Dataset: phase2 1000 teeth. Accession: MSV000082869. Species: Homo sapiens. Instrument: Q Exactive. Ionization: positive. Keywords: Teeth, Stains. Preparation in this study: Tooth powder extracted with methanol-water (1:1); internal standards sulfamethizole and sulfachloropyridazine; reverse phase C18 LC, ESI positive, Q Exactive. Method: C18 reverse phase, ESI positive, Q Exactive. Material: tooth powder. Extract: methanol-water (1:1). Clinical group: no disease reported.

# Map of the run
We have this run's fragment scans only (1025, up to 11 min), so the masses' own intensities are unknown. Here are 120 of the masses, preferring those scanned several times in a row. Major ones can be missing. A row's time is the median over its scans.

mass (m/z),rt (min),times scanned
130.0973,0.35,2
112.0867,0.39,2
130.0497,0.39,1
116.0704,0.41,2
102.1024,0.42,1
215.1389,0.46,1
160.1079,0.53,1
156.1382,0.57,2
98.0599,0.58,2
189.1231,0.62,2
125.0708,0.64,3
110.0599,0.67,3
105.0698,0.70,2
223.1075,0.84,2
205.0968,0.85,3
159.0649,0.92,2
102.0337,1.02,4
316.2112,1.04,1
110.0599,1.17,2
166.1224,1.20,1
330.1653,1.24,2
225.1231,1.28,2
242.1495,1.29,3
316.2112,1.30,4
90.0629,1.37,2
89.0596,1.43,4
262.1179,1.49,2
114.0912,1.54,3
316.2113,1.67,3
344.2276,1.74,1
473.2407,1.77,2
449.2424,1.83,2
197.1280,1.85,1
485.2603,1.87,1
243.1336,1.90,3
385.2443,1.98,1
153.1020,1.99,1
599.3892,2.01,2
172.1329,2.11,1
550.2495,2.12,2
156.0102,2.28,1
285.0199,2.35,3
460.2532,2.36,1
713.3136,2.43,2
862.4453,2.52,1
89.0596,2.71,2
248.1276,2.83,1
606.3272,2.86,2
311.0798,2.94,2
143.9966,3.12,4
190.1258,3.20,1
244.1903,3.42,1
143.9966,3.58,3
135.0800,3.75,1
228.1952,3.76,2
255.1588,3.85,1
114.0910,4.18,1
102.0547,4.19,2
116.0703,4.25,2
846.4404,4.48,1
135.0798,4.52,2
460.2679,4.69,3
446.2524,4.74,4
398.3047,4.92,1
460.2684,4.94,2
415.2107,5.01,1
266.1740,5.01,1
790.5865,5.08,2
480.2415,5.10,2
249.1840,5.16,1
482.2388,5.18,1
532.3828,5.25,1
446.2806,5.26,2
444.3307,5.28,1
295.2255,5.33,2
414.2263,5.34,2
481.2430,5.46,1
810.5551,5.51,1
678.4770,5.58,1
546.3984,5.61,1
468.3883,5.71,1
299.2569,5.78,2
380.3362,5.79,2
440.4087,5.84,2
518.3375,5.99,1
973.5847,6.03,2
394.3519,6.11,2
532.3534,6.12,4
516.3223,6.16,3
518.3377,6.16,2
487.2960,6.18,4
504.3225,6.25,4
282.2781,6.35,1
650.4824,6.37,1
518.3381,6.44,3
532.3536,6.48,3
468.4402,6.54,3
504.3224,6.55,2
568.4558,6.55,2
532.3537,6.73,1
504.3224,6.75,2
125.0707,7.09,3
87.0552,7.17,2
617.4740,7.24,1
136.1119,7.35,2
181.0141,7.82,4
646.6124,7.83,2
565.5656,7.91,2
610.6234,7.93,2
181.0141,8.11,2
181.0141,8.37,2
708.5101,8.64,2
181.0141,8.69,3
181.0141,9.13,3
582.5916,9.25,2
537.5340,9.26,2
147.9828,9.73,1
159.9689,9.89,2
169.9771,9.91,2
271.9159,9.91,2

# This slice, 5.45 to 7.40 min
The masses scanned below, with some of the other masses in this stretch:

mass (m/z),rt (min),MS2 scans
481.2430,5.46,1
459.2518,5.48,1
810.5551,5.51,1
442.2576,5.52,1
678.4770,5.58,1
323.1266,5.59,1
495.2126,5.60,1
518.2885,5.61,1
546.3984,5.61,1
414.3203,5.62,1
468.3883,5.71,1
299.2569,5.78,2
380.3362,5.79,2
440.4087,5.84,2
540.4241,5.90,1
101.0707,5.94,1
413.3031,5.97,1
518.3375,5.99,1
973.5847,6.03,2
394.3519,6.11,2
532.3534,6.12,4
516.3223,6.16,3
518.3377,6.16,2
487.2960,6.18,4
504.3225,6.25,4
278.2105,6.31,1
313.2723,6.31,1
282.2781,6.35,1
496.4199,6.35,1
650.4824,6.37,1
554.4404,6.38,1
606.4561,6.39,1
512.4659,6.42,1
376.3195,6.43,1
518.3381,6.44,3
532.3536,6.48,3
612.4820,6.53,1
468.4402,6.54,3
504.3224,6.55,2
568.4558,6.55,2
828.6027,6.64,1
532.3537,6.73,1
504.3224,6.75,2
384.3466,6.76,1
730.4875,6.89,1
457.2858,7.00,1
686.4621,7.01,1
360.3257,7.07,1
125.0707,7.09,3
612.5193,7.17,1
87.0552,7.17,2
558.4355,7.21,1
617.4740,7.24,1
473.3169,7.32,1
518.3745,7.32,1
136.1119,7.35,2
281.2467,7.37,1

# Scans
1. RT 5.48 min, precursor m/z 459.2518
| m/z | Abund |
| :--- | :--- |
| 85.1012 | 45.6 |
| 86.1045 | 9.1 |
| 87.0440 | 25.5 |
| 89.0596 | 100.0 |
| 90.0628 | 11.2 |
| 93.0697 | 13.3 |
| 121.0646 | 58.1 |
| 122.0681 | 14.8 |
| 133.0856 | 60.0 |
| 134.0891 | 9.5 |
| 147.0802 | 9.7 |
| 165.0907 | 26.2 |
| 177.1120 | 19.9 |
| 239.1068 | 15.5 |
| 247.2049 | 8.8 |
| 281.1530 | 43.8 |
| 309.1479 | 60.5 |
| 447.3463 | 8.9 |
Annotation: Ion C30H35O4+, likely [M+H]+ of C30H34O4; structure open. Confidence 0.81. Likely class: Prenol lipids. This scan alone may not settle the call.

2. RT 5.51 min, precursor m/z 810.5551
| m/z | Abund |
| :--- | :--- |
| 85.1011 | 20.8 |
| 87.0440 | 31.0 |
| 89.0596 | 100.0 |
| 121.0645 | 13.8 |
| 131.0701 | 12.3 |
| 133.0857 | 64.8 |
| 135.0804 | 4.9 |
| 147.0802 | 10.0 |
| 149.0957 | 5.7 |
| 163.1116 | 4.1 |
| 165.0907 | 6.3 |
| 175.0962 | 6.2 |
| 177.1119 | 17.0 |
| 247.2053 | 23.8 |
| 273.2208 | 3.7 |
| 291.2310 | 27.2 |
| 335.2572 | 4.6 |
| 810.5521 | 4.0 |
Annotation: Peaks explained: 291.2310 C19H31O2+, 247.2053 C17H27O+, 133.0857 C6H13O3+, 89.0596 C4H9O2+, 87.0440 C4H7O2+, 85.1011 C6H13+. [M+NH4]+ of C41H76O14; a weak lead is CCCCCCCCCc1ccc(OCCOCCOCCOCCOCCOCCOCCOCCOCCOCCOCCOCCOCCO)cc1 or something close to it. Confidence 0.52. Likely class: Phenol ethers.
Structure candidates for C41H76O14 [M+NH4]+, most likely first: 0.23 CCCCCCCCCc1ccc(OCCOCCOCCOCCOCCOCCOCCOCCOCCOCCOCCOCCOCCO)cc1; 0.05 CCCCCCC(C)(C)c1ccc(OCCOCCOCCOCCOCCOCCOCCOCCOCCOCCOCCOCCOCCO)cc1; 0.05 CCC(C)CCC(CC)c1ccc(OCCOCCOCCOCCOCCOCCOCCOCCOCCOCCOCCOCCOCCO)cc1; 0.03 CCCCCC(C)(CC)c1ccc(OCCOCCOCCOCCOCCOCCOCCOCCOCCOCCOCCOCCOCCO)cc1; 0.64 none of these

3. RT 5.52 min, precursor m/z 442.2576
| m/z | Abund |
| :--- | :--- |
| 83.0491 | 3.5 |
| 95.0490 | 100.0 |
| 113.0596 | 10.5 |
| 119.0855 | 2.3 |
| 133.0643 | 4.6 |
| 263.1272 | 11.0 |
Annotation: Ion formula probably C26H36NO5+. This scan alone may not settle the call. Confidence 0.81.

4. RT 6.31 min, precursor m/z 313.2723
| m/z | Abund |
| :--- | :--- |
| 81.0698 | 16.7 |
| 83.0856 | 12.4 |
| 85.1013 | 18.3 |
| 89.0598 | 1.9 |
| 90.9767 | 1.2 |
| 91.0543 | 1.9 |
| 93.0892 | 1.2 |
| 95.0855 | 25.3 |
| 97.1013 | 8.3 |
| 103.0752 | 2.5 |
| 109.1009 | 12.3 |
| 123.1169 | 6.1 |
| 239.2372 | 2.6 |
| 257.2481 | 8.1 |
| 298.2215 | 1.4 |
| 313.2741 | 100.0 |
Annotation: Assigned product ions: 95.0855 C7H11+, 85.1013 C6H13+, 81.0698 C6H9+. Composition C19H37O3+; not identified further. Confidence 1.00. Likely class: Glycerolipids.

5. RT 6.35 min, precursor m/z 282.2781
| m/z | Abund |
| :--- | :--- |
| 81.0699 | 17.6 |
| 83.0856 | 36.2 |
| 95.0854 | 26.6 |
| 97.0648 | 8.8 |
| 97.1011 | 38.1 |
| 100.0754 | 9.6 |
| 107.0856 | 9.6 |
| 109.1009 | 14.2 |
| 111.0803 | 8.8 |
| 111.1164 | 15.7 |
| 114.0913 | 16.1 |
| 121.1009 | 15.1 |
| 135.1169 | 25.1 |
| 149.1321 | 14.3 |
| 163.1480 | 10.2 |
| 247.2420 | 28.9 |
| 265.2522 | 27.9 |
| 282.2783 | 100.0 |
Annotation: C18H35NO, seen as [M+H]+: FA 18:1 amide. Double-bond position and branching are not determined. Class: fatty acid amide.

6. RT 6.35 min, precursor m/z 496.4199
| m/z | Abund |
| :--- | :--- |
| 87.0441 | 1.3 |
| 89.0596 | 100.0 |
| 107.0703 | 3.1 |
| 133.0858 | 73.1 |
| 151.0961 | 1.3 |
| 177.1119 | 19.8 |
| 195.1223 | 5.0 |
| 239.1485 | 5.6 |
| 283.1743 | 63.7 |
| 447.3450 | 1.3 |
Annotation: Fragments: 283.1743 C12H27O7+, 239.1485 C10H23O6+, 195.1223 C8H19O5+. Ion C26H58NO7+, likely [M+NH4]+ of C26H54O7; structure open. Confidence 0.92. Likely class: Organooxygen compounds.

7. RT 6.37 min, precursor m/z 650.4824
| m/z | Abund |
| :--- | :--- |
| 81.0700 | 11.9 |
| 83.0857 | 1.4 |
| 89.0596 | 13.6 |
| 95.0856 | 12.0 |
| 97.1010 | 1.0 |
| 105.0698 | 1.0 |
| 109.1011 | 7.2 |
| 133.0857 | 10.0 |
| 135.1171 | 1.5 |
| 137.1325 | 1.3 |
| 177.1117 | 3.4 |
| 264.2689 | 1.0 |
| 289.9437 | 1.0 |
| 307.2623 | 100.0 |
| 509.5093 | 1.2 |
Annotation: Assigned product ions: 307.2623 C20H35O2+, 109.1011 C8H13+, 95.0856 C7H11+, 81.0700 C6H9+. Ion C34H68NO10+, likely [M+NH4]+ of C34H64O10; structure open. Confidence 0.94. Likely class: Fatty Acyls.
Structure candidates for C34H64O10 [M+NH4]+, most likely first: 0.19 CCCCCC=CCC=CCCCCCCCC(=O)OCCOCCOCCOCCOCCOCCOCCOCCO (in silico); 0.81 none of these

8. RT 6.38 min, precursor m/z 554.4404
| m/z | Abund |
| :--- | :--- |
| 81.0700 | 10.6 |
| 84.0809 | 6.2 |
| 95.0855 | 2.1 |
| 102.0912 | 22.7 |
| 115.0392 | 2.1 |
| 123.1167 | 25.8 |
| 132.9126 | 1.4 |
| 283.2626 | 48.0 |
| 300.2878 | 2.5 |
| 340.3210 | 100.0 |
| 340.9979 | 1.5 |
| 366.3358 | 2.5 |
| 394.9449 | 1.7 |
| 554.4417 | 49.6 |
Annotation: Assigned product ions: 340.3210 C21H42NO2+, 283.2626 C18H35O2+, 123.1167 C9H15+, 102.0912 C5H12NO+. Composition C32H60NO6+; not identified further. Confidence 0.96. Likely class: Fatty Acyls.

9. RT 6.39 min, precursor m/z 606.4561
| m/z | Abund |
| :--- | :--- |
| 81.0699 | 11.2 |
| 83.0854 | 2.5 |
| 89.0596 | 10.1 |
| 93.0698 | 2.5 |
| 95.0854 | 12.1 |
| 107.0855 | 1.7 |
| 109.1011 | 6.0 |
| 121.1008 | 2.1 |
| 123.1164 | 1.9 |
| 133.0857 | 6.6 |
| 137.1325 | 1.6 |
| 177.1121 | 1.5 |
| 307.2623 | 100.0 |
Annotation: Peaks explained: 307.2623 C20H35O2+, 95.0854 C7H11+. Ion C32H64NO9+, likely [M+NH4]+ of C32H60O9; structure open. Confidence 0.90. Likely class: Fatty Acyls.
Structure candidates for C32H60O9 [M+NH4]+, most likely first: 0.18 CCCCCC=CCC=CCCCCCCCC(=O)OCCOCCOCCOCCOCCOCCOCCO (in silico); 0.82 none of these

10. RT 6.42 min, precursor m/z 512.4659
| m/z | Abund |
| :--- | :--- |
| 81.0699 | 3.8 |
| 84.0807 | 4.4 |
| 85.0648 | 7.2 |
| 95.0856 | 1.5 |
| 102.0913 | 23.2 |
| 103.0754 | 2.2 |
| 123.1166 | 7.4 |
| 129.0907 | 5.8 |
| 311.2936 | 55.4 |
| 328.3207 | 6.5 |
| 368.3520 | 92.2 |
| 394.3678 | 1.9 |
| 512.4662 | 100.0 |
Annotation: Composition C31H62NO4+; not identified further. Confidence 0.97. Likely class: Fatty Acyls.

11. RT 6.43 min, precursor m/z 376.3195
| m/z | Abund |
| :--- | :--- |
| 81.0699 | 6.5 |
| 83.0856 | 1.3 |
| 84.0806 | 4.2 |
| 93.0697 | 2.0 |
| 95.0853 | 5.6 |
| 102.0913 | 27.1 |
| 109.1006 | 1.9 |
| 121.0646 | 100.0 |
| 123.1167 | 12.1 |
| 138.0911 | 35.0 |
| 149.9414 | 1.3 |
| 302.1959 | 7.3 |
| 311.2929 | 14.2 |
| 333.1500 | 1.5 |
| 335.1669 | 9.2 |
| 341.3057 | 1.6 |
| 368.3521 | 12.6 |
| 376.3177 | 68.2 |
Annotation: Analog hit: 3-hydroxyhexadecanoyl tyramine | CCCCCCCCCCCCCC(O)CC(=O)NCCc1ccc(O)cc1 | [M+H-H2O]+ | delta +2.0157 | +H2. Ion formula C24H42NO2+. Treat the relationship as a lead only.

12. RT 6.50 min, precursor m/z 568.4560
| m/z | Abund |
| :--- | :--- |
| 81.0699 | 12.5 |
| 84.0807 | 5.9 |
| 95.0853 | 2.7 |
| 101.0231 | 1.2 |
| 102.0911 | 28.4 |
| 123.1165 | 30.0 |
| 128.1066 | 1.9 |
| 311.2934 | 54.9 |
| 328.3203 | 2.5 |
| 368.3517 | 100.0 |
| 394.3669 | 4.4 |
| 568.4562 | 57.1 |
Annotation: Composition C33H62NO6+; not identified further. Confidence 0.99. Likely class: Fatty Acyls.

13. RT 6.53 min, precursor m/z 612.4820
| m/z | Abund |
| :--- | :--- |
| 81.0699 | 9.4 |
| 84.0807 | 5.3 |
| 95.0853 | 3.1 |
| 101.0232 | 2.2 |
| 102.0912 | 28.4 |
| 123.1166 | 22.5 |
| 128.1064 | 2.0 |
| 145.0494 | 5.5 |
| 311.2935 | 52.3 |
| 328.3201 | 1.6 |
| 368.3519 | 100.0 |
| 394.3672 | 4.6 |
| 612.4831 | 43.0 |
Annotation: Ion formula probably C35H66NO7+. Confidence 0.62.

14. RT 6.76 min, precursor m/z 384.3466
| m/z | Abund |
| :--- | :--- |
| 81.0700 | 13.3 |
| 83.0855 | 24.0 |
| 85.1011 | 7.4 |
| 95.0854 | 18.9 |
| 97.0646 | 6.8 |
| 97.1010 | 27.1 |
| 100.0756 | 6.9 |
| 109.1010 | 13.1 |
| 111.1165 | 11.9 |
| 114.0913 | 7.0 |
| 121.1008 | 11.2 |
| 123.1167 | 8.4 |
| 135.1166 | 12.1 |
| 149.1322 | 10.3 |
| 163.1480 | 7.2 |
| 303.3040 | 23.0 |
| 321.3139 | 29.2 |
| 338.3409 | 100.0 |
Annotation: Assigned ions: 338.3409 C22H44NO+, 321.3139 C22H41O+, 97.1010 C7H13+, 83.0855 C6H11+. Ion C23H46NO3+, likely [M+H]+ of C23H45NO3; structure open. Confidence 0.98.
Structure candidates for C23H45NO3 [M+H]+, most likely first: 0.14 23-amino-23-oxotricosanoic acid, NC(=O)CCCCCCCCCCCCCCCCCCCCCC(=O)O; 0.86 none of these

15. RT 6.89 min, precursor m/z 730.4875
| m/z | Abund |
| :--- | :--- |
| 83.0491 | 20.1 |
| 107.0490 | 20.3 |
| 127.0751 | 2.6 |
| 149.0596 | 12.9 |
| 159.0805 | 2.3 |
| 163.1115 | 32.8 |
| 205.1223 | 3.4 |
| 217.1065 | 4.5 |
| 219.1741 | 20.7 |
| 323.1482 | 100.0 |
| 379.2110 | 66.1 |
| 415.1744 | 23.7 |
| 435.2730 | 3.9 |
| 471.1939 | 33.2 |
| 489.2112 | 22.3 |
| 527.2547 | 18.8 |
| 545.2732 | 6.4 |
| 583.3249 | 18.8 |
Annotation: Assigned ions: 489.2112 C26H33O9+, 415.1744 C23H27O7+, 379.2110 C21H31O6+, 323.1482 C17H23O6+, 219.1741 C15H23O+, 163.1115 C11H15O+. Ion C42H68NO9+, likely [M+NH4]+ of C42H64O9; structure open. Confidence 0.91. Likely class: Benzene and substituted derivatives.
Structure candidates for C42H64O9 [M+NH4]+, most likely first: 0.12 CCC(=O)OCC(CO)(COC(=O)CCc1cc(C(C)(C)C)c(O)c(C(C)(C)C)c1)COC(=O)CCc1cc(C(C)(C)C)c(O)c(C(C)(C)C)c1 (in silico); 0.08 CC(C)(C)c1cc(CCC(=O)OCC(CO)(COCC2CO2)COC(=O)CCc2cc(C(C)(C)C)c(O)c(C(C)(C)C)c2)cc(C(C)(C)C)c1O (in silico); 0.80 none of these

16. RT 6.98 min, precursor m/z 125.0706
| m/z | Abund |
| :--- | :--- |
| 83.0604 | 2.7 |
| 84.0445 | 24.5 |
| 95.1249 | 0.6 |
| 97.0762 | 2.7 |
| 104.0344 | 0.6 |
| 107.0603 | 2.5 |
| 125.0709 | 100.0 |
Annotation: Composition C6H9N2O+; not identified further. Confidence 1.00.

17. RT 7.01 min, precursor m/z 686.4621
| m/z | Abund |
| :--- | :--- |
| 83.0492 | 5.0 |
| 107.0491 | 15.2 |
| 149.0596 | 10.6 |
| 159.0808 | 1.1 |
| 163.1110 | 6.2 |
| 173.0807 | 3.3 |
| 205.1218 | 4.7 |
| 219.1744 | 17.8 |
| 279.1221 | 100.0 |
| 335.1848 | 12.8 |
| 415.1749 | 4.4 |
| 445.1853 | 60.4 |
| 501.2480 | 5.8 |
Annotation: Ion C40H64NO8+, likely [M+NH4]+ of C40H60O8; structure open. Confidence 0.96.
Structure candidates for C40H60O8 [M+NH4]+, most likely first: 0.19 CC(C)(C)c1cc(CCC(=O)OCC2(COC(=O)CCc3cc(C(C)(C)C)c(O)c(C(C)(C)C)c3)COCOC2)cc(C(C)(C)C)c1O (in silico); 0.05 CC(COC=O)(COC(=O)CCc1cc(C(C)(C)C)c(O)c(C(C)(C)C)c1)COC(=O)CCc1cc(C(C)(C)C)c(O)c(C(C)(C)C)c1; 0.76 none of these

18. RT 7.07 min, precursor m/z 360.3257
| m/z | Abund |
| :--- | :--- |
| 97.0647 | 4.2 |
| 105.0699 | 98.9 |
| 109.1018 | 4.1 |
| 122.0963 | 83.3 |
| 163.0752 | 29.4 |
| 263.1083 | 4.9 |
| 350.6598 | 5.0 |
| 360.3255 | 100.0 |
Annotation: Ion C24H42NO+, likely [M+H]+ of C24H41NO; structure open. Confidence 1.00.

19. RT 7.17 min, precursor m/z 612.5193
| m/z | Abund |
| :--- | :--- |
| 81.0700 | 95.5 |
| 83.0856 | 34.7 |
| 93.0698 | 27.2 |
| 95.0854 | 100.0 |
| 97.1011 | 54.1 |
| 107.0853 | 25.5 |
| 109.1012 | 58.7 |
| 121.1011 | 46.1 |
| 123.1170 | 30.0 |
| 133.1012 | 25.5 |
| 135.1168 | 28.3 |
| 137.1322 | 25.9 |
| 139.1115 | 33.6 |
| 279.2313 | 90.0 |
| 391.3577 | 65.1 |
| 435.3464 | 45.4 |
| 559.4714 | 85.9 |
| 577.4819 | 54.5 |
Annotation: Ion C36H70NO6+, likely [M+NH4]+ of C36H66O6; structure open. Confidence 0.92.

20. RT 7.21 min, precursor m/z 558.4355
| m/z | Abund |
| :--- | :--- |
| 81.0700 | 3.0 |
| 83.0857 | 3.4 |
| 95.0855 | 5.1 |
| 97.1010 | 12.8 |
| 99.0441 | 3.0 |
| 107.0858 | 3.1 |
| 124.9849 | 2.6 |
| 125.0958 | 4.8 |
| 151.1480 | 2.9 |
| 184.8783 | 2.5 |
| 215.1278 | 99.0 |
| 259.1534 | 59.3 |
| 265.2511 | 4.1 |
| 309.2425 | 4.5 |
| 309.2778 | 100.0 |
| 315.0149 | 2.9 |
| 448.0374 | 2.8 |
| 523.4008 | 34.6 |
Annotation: Ion C31H60NO7+, likely [M+NH4]+ of C31H56O7; structure open. Confidence 1.00. Likely class: Fatty Acyls.
Structure candidates for C31H56O7 [M+NH4]+, most likely first: 0.22 CCCCCCCCC=CCCCCCCCC(=O)OCCOC(=O)CCCCCCCC(=O)OCCO (in silico); 0.78 none of these

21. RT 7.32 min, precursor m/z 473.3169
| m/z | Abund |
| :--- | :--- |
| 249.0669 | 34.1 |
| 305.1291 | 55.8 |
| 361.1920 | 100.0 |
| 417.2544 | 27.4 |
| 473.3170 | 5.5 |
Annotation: Ion C29H46O3P+, likely [M+H]+ of C29H45O3P; structure open. Confidence 0.93.
Structure candidates for C29H45O3P [M+H]+, most likely first: 0.25 CC(C)(C)c1ccc(OP(C)(=O)Oc2ccc(C(C)(C)C)cc2C(C)(C)C)c(C(C)(C)C)c1; 0.14 bis(2,4-ditert-butylphenyl) methyl phosphite, COP(Oc1ccc(C(C)(C)C)cc1C(C)(C)C)Oc1ccc(C(C)(C)C)cc1C(C)(C)C; 0.11 Cc1cc(C(C)(C)C)c(OP(O)Oc2ccc(C(C)(C)C)cc2C(C)(C)C)c(C(C)(C)C)c1; 0.50 none of these

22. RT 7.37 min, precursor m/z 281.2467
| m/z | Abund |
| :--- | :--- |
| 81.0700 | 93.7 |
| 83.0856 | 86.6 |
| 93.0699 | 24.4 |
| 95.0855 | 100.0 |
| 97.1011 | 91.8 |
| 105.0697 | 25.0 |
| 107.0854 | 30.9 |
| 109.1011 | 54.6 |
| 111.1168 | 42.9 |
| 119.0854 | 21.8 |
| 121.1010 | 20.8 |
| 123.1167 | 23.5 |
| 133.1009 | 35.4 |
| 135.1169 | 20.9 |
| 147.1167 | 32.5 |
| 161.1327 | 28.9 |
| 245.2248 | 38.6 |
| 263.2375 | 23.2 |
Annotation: Assigned ions: 97.1011 C7H13+, 95.0855 C7H11+, 81.0700 C6H9+. Composition C18H33O2+; not identified further. Confidence 1.00. Likely class: Fatty Acyls.

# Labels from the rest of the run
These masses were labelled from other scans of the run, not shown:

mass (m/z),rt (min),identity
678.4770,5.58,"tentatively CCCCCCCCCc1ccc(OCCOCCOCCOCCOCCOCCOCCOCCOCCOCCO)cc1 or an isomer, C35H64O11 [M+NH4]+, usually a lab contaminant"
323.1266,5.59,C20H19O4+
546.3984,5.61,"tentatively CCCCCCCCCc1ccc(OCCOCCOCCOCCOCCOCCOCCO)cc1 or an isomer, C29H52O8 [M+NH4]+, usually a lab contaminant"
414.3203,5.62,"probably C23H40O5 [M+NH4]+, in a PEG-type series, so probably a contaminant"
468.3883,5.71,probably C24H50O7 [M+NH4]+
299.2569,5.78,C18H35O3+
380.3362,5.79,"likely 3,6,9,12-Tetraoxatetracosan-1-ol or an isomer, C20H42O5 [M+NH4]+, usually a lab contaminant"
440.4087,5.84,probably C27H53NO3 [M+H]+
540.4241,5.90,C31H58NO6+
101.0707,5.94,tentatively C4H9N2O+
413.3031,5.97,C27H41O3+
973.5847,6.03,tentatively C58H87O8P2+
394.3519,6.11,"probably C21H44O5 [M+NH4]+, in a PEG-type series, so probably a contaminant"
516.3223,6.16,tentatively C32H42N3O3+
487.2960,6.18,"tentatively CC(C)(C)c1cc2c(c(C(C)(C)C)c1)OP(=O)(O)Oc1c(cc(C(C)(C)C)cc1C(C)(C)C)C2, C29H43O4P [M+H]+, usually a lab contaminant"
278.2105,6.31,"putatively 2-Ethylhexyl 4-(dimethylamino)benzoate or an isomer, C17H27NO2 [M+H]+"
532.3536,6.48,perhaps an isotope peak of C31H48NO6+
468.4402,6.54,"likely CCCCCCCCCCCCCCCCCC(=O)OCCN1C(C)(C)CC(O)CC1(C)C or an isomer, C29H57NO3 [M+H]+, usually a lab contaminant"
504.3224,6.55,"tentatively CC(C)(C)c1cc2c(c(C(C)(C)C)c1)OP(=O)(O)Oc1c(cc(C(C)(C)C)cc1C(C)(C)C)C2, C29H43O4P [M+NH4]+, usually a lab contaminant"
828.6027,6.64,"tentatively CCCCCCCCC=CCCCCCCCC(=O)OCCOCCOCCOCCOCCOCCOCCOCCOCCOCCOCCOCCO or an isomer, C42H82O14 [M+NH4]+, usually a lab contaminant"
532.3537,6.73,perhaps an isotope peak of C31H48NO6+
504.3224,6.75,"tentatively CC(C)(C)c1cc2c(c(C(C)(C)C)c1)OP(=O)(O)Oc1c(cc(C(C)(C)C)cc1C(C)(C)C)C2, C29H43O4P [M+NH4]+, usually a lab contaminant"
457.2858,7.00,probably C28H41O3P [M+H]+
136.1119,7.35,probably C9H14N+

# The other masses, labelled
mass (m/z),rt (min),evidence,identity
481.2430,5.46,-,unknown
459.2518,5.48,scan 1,probably C30H34O4 [M+H]+
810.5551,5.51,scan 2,"tentatively CCCCCCCCCc1ccc(OCCOCCOCCOCCOCCOCCOCCOCCOCCOCCOCCOCCOCCO)cc1 or an isomer, C41H76O14 [M+NH4]+, usually a lab contaminant"
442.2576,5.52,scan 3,tentatively C26H36NO5+
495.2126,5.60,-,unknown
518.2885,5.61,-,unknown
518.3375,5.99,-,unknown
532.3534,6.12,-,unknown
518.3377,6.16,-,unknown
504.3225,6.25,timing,"probably [M+NH4]+ of the molecule that gives 487.2960 (C29H43O4P), usually a lab contaminant"
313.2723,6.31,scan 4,C19H37O3+
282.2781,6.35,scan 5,"putatively FA 18:1 amide, C18H35NO [M+H]+, usually a lab contaminant"
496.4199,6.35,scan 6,probably C26H54O7 [M+NH4]+
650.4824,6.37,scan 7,probably C34H64O10 [M+NH4]+
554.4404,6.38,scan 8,C32H60NO6+
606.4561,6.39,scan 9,probably C32H60O9 [M+NH4]+
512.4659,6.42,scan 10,C31H62NO4+
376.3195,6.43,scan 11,C24H42NO2+
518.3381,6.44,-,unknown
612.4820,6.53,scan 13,tentatively C35H66NO7+
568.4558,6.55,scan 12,C33H62NO6+
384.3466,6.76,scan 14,probably C23H45NO3 [M+H]+
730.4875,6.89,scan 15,probably C42H64O9 [M+NH4]+
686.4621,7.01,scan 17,probably C40H60O8 [M+NH4]+
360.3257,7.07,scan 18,probably C24H41NO [M+H]+
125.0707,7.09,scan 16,C6H9N2O+
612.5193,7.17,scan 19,probably C36H66O6 [M+NH4]+
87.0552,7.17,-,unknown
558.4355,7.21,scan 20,probably C31H56O7 [M+NH4]+
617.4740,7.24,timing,probably [M+Na]+ of the molecule that gives 612.5193 (C36H66O6)
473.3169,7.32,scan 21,probably C29H45O3P [M+H]+
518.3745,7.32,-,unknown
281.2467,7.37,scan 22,C18H33O2+

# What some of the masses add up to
- At 6.18 min, 2 masses probably come from one molecule, tentatively CC(C)(C)c1cc2c(c(C(C)(C)C)c1)OP(=O)(O)Oc1c(cc(C(C)(C)C)cc1C(C)(C)C)C2 (C29H43O4P), usually a lab contaminant: 487.2960 [M+H]+ and 504.3225 [M+NH4]+.
- At 7.17 min, 2 masses probably come from one molecule, C36H66O6: 612.5193 [M+NH4]+ and 617.4740 [M+Na]+.